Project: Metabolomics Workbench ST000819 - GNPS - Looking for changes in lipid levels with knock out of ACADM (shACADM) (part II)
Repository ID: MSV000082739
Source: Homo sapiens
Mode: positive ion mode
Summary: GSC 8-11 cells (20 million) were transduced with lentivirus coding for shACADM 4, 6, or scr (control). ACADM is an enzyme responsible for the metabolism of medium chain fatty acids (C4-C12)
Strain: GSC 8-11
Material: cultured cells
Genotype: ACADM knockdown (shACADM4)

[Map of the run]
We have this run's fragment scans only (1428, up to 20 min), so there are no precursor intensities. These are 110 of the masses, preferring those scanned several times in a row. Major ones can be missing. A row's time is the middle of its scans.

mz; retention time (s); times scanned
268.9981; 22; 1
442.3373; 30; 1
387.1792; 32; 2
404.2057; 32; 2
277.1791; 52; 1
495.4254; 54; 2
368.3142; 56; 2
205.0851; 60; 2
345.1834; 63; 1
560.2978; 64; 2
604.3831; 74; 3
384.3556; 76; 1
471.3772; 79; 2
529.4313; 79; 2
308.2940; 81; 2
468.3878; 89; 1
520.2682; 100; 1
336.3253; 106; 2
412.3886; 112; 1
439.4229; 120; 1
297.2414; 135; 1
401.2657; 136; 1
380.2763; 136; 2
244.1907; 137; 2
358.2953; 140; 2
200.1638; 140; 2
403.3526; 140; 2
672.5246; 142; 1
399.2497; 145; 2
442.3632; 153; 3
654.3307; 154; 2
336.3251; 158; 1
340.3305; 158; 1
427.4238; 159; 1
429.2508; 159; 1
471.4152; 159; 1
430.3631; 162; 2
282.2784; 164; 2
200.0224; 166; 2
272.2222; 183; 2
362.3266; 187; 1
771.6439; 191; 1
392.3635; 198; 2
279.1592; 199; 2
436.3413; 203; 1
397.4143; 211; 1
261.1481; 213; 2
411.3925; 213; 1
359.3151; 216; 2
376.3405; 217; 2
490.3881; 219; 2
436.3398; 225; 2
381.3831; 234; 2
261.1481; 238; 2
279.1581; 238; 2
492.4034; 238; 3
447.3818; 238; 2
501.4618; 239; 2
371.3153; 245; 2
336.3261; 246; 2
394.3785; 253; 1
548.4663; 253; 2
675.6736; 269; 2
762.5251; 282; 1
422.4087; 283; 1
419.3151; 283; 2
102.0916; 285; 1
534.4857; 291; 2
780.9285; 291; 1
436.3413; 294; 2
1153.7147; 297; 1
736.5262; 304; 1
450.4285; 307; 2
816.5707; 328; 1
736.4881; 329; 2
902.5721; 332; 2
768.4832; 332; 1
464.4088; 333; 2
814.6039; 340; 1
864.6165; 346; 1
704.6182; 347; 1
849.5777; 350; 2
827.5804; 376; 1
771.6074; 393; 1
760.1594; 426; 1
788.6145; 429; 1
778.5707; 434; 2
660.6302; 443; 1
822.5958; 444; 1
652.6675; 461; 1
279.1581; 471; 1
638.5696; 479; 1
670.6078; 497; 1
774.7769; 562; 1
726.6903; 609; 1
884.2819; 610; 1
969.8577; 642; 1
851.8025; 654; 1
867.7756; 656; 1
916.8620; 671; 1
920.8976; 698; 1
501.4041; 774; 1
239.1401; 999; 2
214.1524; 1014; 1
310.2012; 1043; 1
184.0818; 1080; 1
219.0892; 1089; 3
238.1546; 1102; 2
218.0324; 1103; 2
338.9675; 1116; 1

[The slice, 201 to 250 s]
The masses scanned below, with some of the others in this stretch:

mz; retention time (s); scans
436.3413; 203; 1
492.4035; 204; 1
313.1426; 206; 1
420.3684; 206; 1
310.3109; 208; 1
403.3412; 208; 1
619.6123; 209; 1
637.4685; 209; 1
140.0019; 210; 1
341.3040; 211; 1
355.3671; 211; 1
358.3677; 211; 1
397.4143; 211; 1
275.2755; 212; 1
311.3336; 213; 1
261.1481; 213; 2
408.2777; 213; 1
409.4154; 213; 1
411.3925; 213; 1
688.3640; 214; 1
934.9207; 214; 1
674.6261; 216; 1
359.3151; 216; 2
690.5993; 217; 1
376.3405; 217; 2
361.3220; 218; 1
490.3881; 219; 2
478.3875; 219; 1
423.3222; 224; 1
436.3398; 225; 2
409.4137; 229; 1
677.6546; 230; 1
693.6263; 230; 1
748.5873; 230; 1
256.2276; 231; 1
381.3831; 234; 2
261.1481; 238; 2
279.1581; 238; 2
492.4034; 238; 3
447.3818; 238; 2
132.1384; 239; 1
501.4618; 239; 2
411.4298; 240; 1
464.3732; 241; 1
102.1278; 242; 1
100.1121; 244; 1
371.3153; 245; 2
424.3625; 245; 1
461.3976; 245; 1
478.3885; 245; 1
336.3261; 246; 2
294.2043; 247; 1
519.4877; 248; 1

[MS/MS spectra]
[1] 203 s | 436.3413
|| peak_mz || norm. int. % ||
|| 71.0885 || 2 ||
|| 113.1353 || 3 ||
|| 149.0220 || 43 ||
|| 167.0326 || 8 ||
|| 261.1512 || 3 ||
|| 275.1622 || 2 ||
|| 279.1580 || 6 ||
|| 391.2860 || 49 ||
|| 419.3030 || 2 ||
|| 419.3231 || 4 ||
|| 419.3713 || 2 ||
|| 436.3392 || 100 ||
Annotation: Likely formula C26H42O4 ([M+NH4]+, ion C26H46NO4+). Confidence 0.93. Likely class: Benzene and substituted derivatives.
Peak formulas, by exact mass:
- 436.3392 C26H46NO4+ precursor
- 391.2860 C24H39O4+
- 279.1580 C16H23O4+
- 167.0326 C8H7O4+
- 149.0220 C8H5O3+

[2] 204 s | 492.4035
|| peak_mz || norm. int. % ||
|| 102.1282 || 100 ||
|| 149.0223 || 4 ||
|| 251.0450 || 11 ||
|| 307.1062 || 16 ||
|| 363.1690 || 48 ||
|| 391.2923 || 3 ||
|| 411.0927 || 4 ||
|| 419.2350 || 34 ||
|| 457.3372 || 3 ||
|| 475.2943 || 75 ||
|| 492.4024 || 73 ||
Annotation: Ion formula probably C30H54NO4+. This spectrum alone may not be enough to confirm it.

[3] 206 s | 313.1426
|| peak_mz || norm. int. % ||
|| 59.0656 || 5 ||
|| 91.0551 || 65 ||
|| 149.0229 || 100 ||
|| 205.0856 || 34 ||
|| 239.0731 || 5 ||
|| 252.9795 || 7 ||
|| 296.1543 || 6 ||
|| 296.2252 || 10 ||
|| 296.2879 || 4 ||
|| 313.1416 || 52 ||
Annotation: Tentatively Benzyl butyl phthalate, CCCCOC(=O)c1ccccc1C(=O)OCc1ccccc1 or a related isomer (C19H20O4, [M+H]+). This spectrum alone may not be enough to confirm it. Confidence 0.54.
Peak formulas, by exact mass:
- 313.1416 C19H21O4+ precursor
- 205.0856 C12H13O3+
- 149.0229 C8H5O3+
- 91.0551 C7H7+

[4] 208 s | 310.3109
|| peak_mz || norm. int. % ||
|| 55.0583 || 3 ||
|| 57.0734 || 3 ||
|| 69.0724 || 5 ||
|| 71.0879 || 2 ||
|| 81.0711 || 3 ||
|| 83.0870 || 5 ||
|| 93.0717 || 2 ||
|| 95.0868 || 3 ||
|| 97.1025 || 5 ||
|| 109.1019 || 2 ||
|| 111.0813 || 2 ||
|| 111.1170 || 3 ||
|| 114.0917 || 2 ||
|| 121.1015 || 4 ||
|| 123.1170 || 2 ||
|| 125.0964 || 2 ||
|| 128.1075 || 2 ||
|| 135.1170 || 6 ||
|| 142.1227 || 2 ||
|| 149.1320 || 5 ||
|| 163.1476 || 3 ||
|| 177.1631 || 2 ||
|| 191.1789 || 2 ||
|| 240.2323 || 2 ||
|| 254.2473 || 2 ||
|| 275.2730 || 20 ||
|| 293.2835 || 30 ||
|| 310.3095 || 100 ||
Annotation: Ion formula probably C20H40NO+. Confidence 0.82.
Peak formulas, by exact mass:
- 310.3095 C20H40NO+ precursor
- 293.2835 C20H37O+
- 275.2730 C20H35+
- 254.2473 C16H32NO+
- 240.2323 C15H30NO+
- 163.1476 C12H19+
- 149.1320 C11H17+
- 142.1227 C8H16NO+
- 135.1170 C10H15+
- 128.1075 C7H14NO+
- 125.0964 C8H13O+
- 123.1170 C9H15+
- 121.1015 C9H13+
- 114.0917 C6H12NO+
- 111.1170 C8H15+
- 111.0813 C7H11O+
- 109.1019 C8H13+

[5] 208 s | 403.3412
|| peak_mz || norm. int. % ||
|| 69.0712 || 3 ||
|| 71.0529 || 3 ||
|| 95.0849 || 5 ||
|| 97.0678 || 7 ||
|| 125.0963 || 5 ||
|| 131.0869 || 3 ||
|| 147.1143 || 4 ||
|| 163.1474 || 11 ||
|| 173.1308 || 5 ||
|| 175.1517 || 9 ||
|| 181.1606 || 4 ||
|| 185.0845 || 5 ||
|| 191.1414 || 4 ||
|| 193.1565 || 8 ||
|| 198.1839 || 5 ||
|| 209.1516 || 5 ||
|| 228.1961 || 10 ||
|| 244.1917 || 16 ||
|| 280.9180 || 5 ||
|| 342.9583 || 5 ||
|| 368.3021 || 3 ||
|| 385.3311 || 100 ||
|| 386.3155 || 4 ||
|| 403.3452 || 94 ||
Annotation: Ion formula probably C24H43N4O+. A better scan would help confirm this. Confidence 0.71.
Peak formulas, by exact mass:
- 403.3452 C24H43N4O+ precursor
- 386.3155 C24H40N3O+
- 385.3311 C24H41N4+
- 244.1917 C16H24N2+•
- 163.1474 C12H19+
- 125.0963 C8H13O+
- 95.0849 C7H11+

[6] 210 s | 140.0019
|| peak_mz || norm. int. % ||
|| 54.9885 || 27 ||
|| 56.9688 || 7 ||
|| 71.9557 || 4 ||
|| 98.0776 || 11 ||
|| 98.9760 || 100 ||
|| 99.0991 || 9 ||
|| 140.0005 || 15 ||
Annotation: Reads as inorganic or metal-containing ion. Confidence 0.80.

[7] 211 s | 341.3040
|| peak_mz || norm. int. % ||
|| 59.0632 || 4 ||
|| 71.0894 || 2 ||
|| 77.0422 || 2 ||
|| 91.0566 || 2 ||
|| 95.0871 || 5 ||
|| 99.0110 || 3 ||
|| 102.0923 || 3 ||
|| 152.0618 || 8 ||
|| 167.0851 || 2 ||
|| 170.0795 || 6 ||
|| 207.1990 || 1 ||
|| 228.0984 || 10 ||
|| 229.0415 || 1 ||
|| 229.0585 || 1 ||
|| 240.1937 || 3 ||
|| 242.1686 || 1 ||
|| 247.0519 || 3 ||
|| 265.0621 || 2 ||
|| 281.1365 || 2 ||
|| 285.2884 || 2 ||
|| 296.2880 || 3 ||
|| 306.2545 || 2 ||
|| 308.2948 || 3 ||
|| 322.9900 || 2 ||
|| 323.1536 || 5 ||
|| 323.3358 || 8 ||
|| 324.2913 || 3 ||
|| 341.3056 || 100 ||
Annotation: Ion formula probably C21H41O3+. This ion alone may not settle the call.

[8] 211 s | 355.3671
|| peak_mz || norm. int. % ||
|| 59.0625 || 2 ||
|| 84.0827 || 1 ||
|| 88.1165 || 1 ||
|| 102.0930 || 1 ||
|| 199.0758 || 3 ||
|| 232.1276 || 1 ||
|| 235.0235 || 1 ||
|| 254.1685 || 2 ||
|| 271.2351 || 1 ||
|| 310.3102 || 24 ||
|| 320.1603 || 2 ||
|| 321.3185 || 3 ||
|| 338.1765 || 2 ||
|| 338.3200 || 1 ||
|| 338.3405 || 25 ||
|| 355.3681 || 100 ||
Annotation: Ion formula probably C22H47N2O+. A better scan would help confirm this. Confidence 0.70.
Possible structures for C22H46N2O [M+H]+ (probability):
- N-[2-(dimethylamino)ethyl]octadecanamide, CCCCCCCCCCCCCCCCCC(=O)NCCN(C)C, p=24%
- N-[2-(dimethylamino)ethyl]-16-methylheptadecanamide, CC(C)CCCCCCCCCCCCCCC(=O)NCCN(C)C, p=7%
- N-[3-(dimethylamino)propyl]heptadecanamide, CCCCCCCCCCCCCCCCC(=O)NCCCN(C)C, p=3%
- other, p=66%
Peak formulas, by exact mass:
- 355.3681 C22H47N2O+ precursor
- 338.3405 C22H44NO+
- 310.3102 C20H40NO+

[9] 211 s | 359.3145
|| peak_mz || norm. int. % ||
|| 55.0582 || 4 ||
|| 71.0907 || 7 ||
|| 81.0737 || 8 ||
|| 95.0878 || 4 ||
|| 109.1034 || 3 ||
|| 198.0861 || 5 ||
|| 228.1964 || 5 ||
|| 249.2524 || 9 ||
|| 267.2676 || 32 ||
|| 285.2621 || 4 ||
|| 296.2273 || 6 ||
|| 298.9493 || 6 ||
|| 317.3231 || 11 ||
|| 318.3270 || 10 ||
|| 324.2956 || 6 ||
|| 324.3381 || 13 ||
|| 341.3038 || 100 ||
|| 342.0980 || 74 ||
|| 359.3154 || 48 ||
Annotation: Tentatively the lipid MG 18:0 (C21H42O4, [M+H]+). A better scan would help confirm this. Confidence 0.60.
Peak formulas, by exact mass:
- 359.3154 C21H43O4+ precursor
- 341.3038 C21H41O3+
- 267.2676 C18H35O+

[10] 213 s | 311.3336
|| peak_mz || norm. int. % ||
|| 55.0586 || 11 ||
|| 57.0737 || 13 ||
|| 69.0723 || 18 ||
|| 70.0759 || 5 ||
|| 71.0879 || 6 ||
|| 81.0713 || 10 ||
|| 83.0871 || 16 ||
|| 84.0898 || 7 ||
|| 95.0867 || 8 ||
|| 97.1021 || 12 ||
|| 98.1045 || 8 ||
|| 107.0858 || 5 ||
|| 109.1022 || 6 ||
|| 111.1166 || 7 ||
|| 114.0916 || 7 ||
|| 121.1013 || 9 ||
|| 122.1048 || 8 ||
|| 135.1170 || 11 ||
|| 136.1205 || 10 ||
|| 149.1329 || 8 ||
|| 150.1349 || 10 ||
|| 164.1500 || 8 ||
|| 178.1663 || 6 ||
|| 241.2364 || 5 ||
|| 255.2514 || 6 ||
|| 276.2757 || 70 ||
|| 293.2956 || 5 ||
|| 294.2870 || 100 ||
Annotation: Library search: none. No confident formula. Fragments with one fitting formula: 111.1166 C8H15+, 107.0858 C8H11+, 97.1021 C7H13+.

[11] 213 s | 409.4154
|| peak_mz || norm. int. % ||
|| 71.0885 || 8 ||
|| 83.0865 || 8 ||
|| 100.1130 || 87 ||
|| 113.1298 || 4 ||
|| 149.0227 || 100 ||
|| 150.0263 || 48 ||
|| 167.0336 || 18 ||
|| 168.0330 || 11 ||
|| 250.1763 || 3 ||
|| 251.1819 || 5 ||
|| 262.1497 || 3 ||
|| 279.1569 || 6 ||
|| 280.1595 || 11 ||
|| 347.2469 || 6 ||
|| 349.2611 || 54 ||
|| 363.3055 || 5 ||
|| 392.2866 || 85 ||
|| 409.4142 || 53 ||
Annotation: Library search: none. No confident formula. Fragments with one fitting formula: 100.1130 C6H14N+, 83.0865 C6H11+.

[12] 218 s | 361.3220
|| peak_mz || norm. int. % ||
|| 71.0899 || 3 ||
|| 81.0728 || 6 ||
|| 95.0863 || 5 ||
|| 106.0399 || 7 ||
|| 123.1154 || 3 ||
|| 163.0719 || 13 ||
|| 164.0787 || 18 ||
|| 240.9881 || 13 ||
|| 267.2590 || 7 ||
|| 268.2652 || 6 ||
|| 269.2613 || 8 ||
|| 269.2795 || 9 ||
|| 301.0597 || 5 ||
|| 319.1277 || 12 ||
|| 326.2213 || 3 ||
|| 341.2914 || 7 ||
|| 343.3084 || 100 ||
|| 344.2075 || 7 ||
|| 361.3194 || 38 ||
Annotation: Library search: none. Candidate ion formulas, none certain: C23H41N2O+, score 0.32.

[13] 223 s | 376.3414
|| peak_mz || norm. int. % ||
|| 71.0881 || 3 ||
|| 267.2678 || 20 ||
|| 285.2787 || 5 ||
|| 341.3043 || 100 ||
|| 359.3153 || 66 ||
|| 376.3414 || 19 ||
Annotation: Comes out with scan 9, and the two masses fit one molecule, C21H42O4, as [M+H]+ there and [M+NH4]+ here. The ion is then C21H46NO4+.
Peak formulas, by exact mass:
- 376.3414 C21H46NO4+ precursor
- 359.3153 C21H43O4+
- 341.3043 C21H41O3+
- 285.2787 C18H37O2+
- 267.2678 C18H35O+

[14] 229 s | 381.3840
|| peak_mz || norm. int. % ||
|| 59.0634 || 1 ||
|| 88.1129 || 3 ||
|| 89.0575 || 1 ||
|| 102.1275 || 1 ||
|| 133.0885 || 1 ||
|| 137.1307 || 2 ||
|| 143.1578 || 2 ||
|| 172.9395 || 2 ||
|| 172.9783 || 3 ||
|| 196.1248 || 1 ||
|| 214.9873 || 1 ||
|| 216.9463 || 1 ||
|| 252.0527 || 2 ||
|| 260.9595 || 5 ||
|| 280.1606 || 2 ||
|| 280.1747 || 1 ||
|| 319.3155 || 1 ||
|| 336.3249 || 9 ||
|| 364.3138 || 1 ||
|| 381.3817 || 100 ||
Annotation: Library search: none. No confident formula. Fragments with one fitting formula: 102.1275 C6H16N+, 88.1129 C5H14N+.

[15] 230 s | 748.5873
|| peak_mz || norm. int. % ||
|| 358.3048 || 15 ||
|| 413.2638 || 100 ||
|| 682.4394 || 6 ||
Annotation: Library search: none. Candidate ion formulas, none certain: C41H83NO8P+, score 0.16.

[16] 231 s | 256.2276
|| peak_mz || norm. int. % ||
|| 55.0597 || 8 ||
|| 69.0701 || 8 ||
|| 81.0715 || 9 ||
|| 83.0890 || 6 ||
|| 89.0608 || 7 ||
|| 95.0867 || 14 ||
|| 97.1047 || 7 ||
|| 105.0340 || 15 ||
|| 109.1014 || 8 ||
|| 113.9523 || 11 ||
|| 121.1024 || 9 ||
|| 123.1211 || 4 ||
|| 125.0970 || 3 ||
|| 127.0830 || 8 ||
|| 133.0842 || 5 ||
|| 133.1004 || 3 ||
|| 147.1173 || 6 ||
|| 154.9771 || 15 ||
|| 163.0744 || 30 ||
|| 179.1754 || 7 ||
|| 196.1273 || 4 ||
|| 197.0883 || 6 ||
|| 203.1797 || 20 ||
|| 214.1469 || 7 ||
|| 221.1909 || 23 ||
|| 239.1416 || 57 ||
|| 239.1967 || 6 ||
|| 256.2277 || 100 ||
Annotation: Ion formula probably C15H30NO2+.

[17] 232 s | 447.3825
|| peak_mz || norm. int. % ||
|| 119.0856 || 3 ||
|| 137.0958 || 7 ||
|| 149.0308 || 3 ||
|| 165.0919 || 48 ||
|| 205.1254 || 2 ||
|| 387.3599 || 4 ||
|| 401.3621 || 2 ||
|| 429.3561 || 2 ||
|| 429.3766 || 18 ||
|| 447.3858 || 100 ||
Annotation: Tentatively Tocopherylquinone, CC1=C(C)C(=O)C(CCC(C)(O)CCCC(C)CCCC(C)CCCC(C)C)=C(C)C1=O or a related isomer (C29H50O3, [M+H]+). Confidence 0.54. Likely class: Prenol lipids.
Peak formulas, by exact mass:
- 447.3858 C29H51O3+ precursor
- 387.3599 C27H47O+
- 165.0919 C10H13O2+
- 137.0958 C9H13O+
- 119.0856 C9H11+

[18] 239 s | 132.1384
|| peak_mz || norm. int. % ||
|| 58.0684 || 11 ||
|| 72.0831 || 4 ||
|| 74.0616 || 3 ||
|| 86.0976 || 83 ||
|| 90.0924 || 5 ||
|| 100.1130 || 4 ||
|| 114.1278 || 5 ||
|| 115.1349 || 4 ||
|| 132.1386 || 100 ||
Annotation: Ion formula C7H18NO+; adduct and structure open. A better scan would help confirm this.

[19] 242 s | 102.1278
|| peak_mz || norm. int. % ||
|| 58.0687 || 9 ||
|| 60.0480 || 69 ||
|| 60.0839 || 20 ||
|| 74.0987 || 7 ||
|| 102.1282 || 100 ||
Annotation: Ion formula probably C6H16N+.

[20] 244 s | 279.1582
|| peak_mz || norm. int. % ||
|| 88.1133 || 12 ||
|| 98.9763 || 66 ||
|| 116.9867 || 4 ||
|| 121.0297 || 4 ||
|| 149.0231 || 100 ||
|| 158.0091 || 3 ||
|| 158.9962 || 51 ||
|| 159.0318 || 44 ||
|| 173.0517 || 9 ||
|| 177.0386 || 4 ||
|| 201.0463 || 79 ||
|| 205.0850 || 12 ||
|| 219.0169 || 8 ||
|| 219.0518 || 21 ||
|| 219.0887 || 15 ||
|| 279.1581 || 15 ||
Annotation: Reads as calcium adduct ion (CaC10H27N2O4+). Confidence 0.73.

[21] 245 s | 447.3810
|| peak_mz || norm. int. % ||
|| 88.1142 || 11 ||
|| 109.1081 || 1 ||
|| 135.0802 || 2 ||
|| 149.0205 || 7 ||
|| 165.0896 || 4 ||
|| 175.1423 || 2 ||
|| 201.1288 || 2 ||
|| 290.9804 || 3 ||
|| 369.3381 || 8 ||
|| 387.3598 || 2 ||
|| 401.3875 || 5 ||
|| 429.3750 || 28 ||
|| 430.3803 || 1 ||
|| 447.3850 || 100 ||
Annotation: Likely formula C29H50O3 ([M+H]+, ion C29H51O3+). Confidence 0.82.
Possible structures for C29H50O3 [M+H]+ (probability):
- Tocopherylquinone, CC1=C(C)C(=O)C(CCC(C)(O)CCCC(C)CCCC(C)CCCC(C)C)=C(C)C1=O, p=32%
- CCCCCCCCCCCCCCCCC(C)(O)CCC1=C(C)C(=O)C(C)=C(C)C1=O, p=7%
- CC1=C(C)C(=O)C(CCC(C)CCCC(C)CCCC(C)CCCC(C)(C)O)=C(C)C1=O, p=4%
- other, p=57%
Peak formulas, by exact mass:
- 447.3850 C29H51O3+ precursor
- 429.3750 C29H49O2+
- 387.3598 C27H47O+
- 369.3381 C23H45O3+
- 165.0896 C10H13O2+
- 135.0802 C9H11O+

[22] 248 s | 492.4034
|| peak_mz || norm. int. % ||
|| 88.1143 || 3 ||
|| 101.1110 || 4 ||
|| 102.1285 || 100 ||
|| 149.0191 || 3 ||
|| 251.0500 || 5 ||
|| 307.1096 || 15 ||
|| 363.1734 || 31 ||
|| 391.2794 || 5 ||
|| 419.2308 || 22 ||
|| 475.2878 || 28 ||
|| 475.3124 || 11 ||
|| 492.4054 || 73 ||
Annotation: Ion formula probably C30H54NO4+. This spectrum alone may not be enough to confirm it.

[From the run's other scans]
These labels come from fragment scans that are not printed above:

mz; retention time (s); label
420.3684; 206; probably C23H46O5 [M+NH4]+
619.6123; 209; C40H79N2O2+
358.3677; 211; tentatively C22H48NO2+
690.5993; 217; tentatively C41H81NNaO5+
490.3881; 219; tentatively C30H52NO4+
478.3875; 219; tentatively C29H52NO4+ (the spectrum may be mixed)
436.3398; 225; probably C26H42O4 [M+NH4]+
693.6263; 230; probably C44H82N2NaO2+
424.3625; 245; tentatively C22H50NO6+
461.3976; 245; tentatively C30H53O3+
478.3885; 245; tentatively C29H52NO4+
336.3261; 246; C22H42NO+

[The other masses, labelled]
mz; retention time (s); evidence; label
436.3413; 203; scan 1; probably C26H42O4 [M+NH4]+
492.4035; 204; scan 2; tentatively C30H54NO4+
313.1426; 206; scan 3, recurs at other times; tentatively Benzyl butyl phthalate or an isomer, C19H20O4 [M+H]+, usually a lab contaminant (perhaps background, or a peak's tail)
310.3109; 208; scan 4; tentatively C20H40NO+
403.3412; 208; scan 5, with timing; tentatively C24H43N4O+, though it may just be [M+H]+ of the molecule that gives 420.3684 (C23H46O5)
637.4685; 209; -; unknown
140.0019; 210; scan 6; probably an inorganic or metal-containing ion
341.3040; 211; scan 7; tentatively C21H41O3+
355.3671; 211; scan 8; tentatively C22H47N2O+
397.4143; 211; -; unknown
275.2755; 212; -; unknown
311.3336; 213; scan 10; unknown
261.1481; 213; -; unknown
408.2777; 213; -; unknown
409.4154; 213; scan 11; unknown
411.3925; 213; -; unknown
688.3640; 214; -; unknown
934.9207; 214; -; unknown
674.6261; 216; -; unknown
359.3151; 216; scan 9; tentatively MG 18:0, C21H42O4 [M+H]+
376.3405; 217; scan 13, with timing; probably [M+NH4]+ of the molecule that gives 359.3151 (tentatively MG 18:0)
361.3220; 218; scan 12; unknown
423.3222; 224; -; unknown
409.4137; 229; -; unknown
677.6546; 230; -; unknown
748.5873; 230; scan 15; unknown
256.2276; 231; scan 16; tentatively C15H30NO2+
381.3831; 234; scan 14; unknown
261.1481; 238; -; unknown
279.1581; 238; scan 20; probably a calcium adduct ion
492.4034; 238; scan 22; tentatively C30H54NO4+
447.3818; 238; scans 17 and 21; tentatively Tocopherylquinone or an isomer, C29H50O3 [M+H]+
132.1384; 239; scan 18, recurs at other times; probably C7H18NO+ (perhaps background, or a peak's tail)
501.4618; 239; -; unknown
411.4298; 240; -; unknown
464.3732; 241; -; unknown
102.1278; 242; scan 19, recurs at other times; tentatively C6H16N+ (perhaps background, or a peak's tail)
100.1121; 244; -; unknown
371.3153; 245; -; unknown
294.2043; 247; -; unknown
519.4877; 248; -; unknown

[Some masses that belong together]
- At 216 s, 2 masses probably come from one molecule, tentatively MG 18:0 (C21H42O4): 359.3151 [M+H]+ and 376.3405 [M+NH4]+.